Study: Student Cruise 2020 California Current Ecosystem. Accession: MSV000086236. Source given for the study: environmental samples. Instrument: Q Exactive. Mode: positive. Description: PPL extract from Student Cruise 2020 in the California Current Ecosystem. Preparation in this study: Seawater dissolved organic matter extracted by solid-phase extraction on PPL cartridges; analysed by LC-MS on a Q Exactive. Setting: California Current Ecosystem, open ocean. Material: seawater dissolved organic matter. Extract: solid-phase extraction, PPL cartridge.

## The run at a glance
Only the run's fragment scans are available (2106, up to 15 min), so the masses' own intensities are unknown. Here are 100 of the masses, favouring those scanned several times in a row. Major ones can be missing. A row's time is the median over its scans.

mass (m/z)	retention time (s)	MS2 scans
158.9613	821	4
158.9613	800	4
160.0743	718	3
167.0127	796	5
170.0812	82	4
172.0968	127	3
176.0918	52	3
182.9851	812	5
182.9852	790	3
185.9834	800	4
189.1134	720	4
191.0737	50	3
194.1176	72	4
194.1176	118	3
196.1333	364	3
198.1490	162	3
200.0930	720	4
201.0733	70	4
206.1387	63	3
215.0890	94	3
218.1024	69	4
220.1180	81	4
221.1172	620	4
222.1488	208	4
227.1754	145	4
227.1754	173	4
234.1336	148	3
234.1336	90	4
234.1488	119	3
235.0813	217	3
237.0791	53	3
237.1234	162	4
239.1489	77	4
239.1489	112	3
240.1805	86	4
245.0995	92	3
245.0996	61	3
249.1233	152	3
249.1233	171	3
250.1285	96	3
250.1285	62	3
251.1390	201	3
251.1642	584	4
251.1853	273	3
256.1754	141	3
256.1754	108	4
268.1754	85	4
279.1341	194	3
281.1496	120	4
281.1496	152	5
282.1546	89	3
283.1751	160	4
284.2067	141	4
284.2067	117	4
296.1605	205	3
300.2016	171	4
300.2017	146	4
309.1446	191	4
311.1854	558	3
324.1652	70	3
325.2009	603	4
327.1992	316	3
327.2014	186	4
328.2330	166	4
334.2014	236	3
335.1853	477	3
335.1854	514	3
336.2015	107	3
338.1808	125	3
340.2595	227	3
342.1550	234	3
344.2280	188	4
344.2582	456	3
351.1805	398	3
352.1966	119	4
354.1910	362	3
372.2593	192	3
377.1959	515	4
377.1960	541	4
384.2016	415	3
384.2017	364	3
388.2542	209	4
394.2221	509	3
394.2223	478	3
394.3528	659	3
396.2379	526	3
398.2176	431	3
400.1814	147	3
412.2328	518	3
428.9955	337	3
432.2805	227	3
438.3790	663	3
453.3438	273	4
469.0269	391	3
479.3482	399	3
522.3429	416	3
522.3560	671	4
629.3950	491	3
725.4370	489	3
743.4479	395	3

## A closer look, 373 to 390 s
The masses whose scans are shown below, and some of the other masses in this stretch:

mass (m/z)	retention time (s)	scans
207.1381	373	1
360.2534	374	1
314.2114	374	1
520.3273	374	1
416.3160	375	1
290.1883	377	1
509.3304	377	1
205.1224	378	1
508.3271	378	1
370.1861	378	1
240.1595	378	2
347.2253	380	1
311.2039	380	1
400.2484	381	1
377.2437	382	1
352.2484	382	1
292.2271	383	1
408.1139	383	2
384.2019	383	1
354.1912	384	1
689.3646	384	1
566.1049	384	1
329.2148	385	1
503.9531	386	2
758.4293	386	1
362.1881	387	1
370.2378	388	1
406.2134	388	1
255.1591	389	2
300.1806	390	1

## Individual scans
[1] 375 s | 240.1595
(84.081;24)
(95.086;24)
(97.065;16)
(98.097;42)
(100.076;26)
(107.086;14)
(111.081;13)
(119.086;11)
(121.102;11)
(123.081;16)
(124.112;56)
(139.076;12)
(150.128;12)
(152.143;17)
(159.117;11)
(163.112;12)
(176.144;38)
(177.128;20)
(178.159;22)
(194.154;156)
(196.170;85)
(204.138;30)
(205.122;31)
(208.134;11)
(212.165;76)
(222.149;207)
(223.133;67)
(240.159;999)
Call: Ion formula C13H22NO3+; adduct and structure open. (p = 1.00).
Peak assignments:
240.159 C13H22NO3+ (precursor)
223.133 C13H19O3+ loss of NH3
222.149 C13H20NO2+ loss of H2O
212.165 C12H22NO2+ loss of CO
208.134 C12H18NO2+ loss of CH4O
205.122 C13H17O2+ loss of H2O + NH3
204.138 C13H18NO+ loss of 2 H2O
196.170 C12H22NO+ loss of CO2
194.154 C12H20NO+ loss of CH2O2
178.159 C12H20N+ loss of CH2O3
177.128 C12H17O+ loss of CH5NO2
176.144 C12H18N+ loss of CH2O2 + H2O
163.112 C11H15O+ loss of C2H7NO2
159.117 C12H15+
152.143 C10H18N+ loss of C3H4O3
150.128 C10H16N+ loss of C3H6O3
139.076 C8H11O2+
124.112 C8H14N+
123.081 C8H11O+
121.102 C9H13+
119.086 C9H11+
111.081 C7H11O+
107.086 C8H11+
100.076 C5H10NO+
98.097 C6H12N+
97.065 C6H9O+
95.086 C7H11+
84.081 C5H10N+

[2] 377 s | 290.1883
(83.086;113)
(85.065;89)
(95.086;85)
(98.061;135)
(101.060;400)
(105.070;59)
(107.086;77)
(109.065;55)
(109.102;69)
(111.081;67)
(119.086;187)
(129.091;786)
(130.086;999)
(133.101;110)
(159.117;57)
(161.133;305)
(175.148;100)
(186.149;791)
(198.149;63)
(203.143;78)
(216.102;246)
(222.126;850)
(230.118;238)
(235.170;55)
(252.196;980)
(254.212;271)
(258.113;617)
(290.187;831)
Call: Neutral losses: HCl to 254.212, C5H8 to 222.126. By mass alone: 161.133 C12H17+, 159.117 C12H15+, 130.086 C6H12NO2+, 129.091 C7H13O2+, 119.086 C9H11+, 111.081 C7H11O+, 109.102 C8H13+, 109.065 C7H9O+, 107.086 C8H11+, 105.070 C8H9+, 101.060 C5H9O2+, 98.061 C5H8NO+, 95.086 C7H11+, 85.065 C5H9O+, 83.086 C6H11+.

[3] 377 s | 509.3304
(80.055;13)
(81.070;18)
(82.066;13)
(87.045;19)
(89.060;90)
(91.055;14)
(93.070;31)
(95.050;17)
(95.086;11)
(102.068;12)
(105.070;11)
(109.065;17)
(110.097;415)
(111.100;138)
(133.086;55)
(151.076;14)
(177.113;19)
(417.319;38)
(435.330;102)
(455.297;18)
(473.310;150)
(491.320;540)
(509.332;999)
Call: Ion formula C28H46NO7+; adduct and structure open. What was isolated is the M+1 isotope of that ion.

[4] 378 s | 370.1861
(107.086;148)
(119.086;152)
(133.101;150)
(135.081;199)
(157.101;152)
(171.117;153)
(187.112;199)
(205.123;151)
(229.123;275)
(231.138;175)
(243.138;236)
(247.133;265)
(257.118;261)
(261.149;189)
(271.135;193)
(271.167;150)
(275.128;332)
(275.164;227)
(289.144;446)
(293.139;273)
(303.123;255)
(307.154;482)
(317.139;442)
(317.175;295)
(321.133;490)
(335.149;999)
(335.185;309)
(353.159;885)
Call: Likely formula C18H24O7 ([M+NH4]+, ion C18H28NO7+). (p = 0.98).
Peak assignments:
321.133 C17H21O6+
317.139 C18H21O5+ loss of 2 H2O + NH3
307.154 C17H23O5+ loss of CH5NO2
303.123 C17H19O5+
293.139 C16H21O5+ loss of C2H7NO2
289.144 C17H21O4+
275.164 C17H23O3+ loss of CH5NO4
275.128 C16H19O4+
261.149 C16H21O3+
257.118 C16H17O3+
247.133 C15H19O3+
243.138 C16H19O2+
231.138 C15H19O2+
229.123 C15H17O2+
205.123 C13H17O2+
187.112 C13H15O+
171.117 C13H15+
157.101 C12H13+
135.081 C9H11O+
119.086 C9H11+
107.086 C8H11+

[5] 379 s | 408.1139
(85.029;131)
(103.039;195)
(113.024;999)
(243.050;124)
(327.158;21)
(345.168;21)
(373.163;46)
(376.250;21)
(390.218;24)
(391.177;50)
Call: Likely formula C15H18O12 ([M+NH4]+, ion C15H22NO12+). (p = 0.97).
Peak assignments:
243.050 C10H11O7+
113.024 C5H5O3+
103.039 C4H7O3+
85.029 C4H5O2+

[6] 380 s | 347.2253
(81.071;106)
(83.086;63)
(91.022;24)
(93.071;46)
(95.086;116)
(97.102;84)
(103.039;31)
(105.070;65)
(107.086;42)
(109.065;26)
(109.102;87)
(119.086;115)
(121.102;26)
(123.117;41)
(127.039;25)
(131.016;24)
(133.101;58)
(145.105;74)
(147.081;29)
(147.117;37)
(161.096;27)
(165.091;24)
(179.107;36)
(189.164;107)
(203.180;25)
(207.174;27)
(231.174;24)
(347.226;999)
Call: Formula C18H34O4S ([M+H]+), rings plus double bonds: 2. No structure assigned.
Peak assignments:
347.226 C18H35O4S+ (precursor)
231.174 C16H23O+
207.174 C14H23O+
203.180 C15H23+
189.164 C14H21+
179.107 C11H15O2+
165.091 C10H13O2+
161.096 C11H13O+
147.117 C11H15+
147.081 C10H11O+
145.105 C8H17S+
131.016 C5H7O2S+
127.039 C6H7O3+
123.117 C9H15+
121.102 C9H13+
119.086 C9H11+
109.102 C8H13+
109.065 C7H9O+
107.086 C8H11+
105.070 C8H9+
103.039 C4H7O3+
97.102 C7H13+
95.086 C7H11+
93.071 C7H9+
91.022 C3H7OS+
83.086 C6H11+
81.071 C6H9+

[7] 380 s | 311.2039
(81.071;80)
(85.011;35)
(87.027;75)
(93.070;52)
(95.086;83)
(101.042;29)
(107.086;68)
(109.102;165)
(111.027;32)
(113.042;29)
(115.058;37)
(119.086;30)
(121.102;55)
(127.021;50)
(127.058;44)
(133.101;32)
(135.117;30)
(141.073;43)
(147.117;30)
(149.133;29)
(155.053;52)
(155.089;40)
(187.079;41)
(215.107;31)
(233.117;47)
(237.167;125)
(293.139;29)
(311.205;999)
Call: Ranked ion formulas (unconfirmed): C18H31O2S+ 0.81. Under C18H31O2S+: assigned product ions: 237.167 C15H25S+, 187.079 C9H15O2S+, 155.089 C9H15S+, 155.053 C8H11OS+, 149.133 C11H17+, 147.117 C11H15+, 141.073 C8H13S+, 135.117 C10H15+, 127.058 C7H11S+, 127.021 C6H7OS+, 121.102 C9H13+, 119.086 C9H11+, 115.058 C6H11S+, 113.042 C6H9S+, 111.027 C6H7S+, 109.102 C8H13+, 107.086 C8H11+, 101.042 C5H9S+, 95.086 C7H11+, 93.070 C7H9+, 87.027 C4H7S+, 85.011 C4H5S+, 81.071 C6H9+.

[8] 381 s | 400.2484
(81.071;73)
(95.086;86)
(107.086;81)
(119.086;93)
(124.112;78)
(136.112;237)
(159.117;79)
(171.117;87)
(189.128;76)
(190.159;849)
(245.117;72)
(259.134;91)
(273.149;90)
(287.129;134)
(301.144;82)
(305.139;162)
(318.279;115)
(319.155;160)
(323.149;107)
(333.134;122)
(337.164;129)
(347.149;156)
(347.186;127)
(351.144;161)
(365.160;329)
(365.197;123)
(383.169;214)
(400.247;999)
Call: By mass alone: 171.117 C13H15+, 159.117 C12H15+, 136.112 C9H14N+, 124.112 C8H14N+, 119.086 C9H11+, 107.086 C8H11+, 95.086 C7H11+.

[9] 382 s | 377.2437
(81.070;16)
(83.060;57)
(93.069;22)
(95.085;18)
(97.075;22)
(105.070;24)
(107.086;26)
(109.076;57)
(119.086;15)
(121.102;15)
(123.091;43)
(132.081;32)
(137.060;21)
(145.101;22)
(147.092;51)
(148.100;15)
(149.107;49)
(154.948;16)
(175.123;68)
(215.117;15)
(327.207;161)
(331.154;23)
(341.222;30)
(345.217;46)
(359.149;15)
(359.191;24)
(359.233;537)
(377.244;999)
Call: Likely formula C21H32N2O4 ([M+H]+, ion C21H33N2O4+). (p = 0.96).
Peak assignments:
377.244 C21H33N2O4+ (precursor)
359.233 C21H31N2O3+ loss of H2O
345.217 C20H29N2O3+ loss of CH4O
327.207 C20H27N2O2+
175.123 C11H15N2+
149.107 C9H13N2+
147.092 C9H11N2+
145.101 C11H13+
132.081 C9H10N+
109.076 C6H9N2+
107.086 C8H11+
105.070 C8H9+
97.075 C5H9N2+
93.069 C7H9+
83.060 C4H7N2+

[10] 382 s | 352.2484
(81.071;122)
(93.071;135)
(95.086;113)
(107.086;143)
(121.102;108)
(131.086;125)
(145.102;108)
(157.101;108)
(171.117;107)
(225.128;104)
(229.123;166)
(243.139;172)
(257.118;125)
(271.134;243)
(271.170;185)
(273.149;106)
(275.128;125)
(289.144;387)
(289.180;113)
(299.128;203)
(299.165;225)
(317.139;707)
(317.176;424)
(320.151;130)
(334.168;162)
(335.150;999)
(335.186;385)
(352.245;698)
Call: By mass alone: 145.102 C11H13+, 131.086 C10H11+, 121.102 C9H13+, 107.086 C8H11+, 95.086 C7H11+, 93.071 C7H9+, 81.071 C6H9+.

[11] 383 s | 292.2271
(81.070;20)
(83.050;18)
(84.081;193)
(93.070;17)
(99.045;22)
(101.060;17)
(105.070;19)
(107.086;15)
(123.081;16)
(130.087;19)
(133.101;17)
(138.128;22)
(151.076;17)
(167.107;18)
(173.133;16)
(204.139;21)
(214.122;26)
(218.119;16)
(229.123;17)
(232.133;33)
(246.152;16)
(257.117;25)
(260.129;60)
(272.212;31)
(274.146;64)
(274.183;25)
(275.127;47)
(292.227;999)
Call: Ion formula C18H30NO2+; adduct and structure open.

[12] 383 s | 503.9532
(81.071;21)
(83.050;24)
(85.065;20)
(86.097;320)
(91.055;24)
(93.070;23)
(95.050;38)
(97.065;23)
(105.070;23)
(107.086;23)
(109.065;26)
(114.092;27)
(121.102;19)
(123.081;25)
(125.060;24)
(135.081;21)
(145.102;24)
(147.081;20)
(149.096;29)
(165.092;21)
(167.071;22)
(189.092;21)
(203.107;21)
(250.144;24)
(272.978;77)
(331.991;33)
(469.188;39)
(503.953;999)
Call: By mass alone: 167.071 C9H11O3+, 165.092 C10H13O2+, 149.096 C10H13O+, 145.102 C11H13+, 135.081 C9H11O+, 125.060 C7H9O2+, 123.081 C8H11O+, 121.102 C9H13+, 114.092 C6H12NO+, 109.065 C7H9O+, 107.086 C8H11+, 105.070 C8H9+, 97.065 C6H9O+, 95.050 C6H7O+, 93.070 C7H9+, 91.055 C7H7+, 86.097 C5H12N+, 85.065 C5H9O+, 83.050 C5H7O+. Possible markers: 86.097 (leucine or isoleucine immonium).

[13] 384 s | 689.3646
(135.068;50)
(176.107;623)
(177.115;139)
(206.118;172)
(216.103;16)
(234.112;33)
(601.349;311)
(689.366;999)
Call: Ranked ion formulas (unconfirmed): C36H53N2O11+ 0.17.

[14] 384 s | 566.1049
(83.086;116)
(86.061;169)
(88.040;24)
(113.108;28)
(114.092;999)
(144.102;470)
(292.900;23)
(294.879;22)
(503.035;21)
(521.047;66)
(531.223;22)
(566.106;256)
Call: By mass alone: 144.102 C7H14NO2+, 114.092 C6H12NO+, 86.061 C4H8NO+, 83.086 C6H11+.

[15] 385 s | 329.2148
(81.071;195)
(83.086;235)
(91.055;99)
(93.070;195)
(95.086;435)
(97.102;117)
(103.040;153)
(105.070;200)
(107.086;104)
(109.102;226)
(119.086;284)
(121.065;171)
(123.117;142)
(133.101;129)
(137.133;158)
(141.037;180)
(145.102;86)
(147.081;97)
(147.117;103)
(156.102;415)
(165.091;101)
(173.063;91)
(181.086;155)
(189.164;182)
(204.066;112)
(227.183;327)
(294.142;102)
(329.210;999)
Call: By mass alone: 137.133 C10H17+, 123.117 C9H15+, 121.065 C8H9O+, 119.086 C9H11+, 109.102 C8H13+, 107.086 C8H11+, 105.070 C8H9+, 103.040 C4H7O3+, 97.102 C7H13+, 95.086 C7H11+, 93.070 C7H9+, 91.055 C7H7+, 83.086 C6H11+, 81.071 C6H9+. Possible markers: 91.055 (benzyl or tropylium).

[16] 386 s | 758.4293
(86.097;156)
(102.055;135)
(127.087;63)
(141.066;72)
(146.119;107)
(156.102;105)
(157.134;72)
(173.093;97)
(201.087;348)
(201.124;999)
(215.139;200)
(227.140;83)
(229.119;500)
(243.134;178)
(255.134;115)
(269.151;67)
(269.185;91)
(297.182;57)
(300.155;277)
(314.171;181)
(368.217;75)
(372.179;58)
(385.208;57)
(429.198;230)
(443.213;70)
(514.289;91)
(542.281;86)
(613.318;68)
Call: By mass alone: 173.093 C7H13N2O3+, 157.134 C8H17N2O+, 156.102 C8H14NO2+, 141.066 C6H9N2O2+, 127.087 C6H11N2O+, 102.055 C4H8NO2+, 86.097 C5H12N+. Possible markers: 86.097 (leucine or isoleucine immonium).

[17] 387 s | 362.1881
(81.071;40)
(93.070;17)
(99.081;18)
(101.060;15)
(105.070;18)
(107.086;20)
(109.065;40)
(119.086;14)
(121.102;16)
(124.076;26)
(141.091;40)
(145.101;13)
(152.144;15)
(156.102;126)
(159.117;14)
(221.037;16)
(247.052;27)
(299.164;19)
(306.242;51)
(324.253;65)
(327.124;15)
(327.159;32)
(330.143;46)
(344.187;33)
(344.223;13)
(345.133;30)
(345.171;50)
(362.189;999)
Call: By mass alone: 159.117 C12H15+, 156.102 C8H14NO2+, 152.144 C10H18N+, 145.101 C11H13+, 141.091 C8H13O2+, 124.076 C7H10NO+, 121.102 C9H13+, 119.086 C9H11+, 109.065 C7H9O+, 107.086 C8H11+, 105.070 C8H9+, 101.060 C5H9O2+, 99.081 C6H11O+, 93.070 C7H9+, 81.071 C6H9+.

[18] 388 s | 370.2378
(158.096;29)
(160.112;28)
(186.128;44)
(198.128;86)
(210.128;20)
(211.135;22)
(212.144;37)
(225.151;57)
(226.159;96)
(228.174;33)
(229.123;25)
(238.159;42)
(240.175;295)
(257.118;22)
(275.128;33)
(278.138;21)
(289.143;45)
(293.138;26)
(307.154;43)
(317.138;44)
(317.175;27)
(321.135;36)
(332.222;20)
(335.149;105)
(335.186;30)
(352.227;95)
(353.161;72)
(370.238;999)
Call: Likely formula C23H31NO3 ([M+H]+, ion C23H32NO3+). (p = 0.72).
Peak assignments:
370.238 C23H32NO3+ (precursor)
352.227 C23H30NO2+ loss of H2O
332.222 C20H30NO3+ loss of C3H2
257.118 C16H17O3+
240.175 C17H22N+
238.159 C17H20N+
229.123 C15H17O2+
228.174 C16H22N+
226.159 C16H20N+
212.144 C15H18N+
210.128 C15H16N+
198.128 C14H16N+
186.128 C13H16N+
160.112 C11H14N+
158.096 C11H12N+

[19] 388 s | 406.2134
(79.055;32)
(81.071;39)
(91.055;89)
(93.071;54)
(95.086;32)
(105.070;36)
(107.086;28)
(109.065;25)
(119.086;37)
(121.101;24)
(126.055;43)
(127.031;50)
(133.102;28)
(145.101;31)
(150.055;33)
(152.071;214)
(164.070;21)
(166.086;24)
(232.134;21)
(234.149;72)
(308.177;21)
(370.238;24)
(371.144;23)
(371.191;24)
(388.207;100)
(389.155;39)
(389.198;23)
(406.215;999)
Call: Neutral losses: HCl to 370.238. By mass alone: 152.071 C8H10NO2+, 145.101 C11H13+, 126.055 C6H8NO2+, 121.101 C9H13+, 119.086 C9H11+, 109.065 C7H9O+, 107.086 C8H11+, 105.070 C8H9+, 95.086 C7H11+, 93.071 C7H9+, 91.055 C7H7+, 81.071 C6H9+. Possible markers: 91.055 (benzyl or tropylium).

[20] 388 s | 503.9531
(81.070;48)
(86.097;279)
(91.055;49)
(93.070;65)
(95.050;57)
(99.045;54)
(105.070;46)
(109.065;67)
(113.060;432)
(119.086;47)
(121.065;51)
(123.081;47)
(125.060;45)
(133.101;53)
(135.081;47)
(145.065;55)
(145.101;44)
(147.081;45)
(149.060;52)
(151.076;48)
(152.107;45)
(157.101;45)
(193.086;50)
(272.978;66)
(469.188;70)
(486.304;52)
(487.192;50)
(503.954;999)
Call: By mass alone: 157.101 C12H13+, 145.101 C11H13+, 135.081 C9H11O+, 125.060 C7H9O2+, 123.081 C8H11O+, 121.065 C8H9O+, 119.086 C9H11+, 113.060 C6H9O2+, 109.065 C7H9O+, 105.070 C8H9+, 99.045 C5H7O2+, 95.050 C6H7O+, 93.070 C7H9+, 86.097 C5H12N+, 81.070 C6H9+. Possible markers: 86.097 (leucine or isoleucine immonium).

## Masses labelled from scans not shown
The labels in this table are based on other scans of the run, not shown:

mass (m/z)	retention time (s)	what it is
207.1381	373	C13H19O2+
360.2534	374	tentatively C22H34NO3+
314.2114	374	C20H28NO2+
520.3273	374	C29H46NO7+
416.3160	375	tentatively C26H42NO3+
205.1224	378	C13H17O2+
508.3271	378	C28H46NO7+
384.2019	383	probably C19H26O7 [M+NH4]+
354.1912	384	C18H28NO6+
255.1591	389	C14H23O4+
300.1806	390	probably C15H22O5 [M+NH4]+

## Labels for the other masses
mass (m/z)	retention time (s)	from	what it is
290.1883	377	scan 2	no label
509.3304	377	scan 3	perhaps an isotope peak of C28H46NO7+
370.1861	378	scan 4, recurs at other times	probably C18H24O7 [M+NH4]+ (perhaps background, or a peak's tail)
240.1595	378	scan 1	C13H22NO3+
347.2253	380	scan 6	probably C18H34O4S [M+H]+
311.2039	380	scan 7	no label
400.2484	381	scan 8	no label
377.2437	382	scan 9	probably C21H32N2O4 [M+H]+
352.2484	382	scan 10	no label
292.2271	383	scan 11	probably C18H30NO2+
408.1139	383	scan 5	probably C15H18O12 [M+NH4]+
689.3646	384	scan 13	no label
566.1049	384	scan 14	no label
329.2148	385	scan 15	no label
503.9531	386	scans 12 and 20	no label
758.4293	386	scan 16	no label
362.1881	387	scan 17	no label
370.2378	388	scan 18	probably C23H31NO3 [M+H]+
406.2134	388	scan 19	no label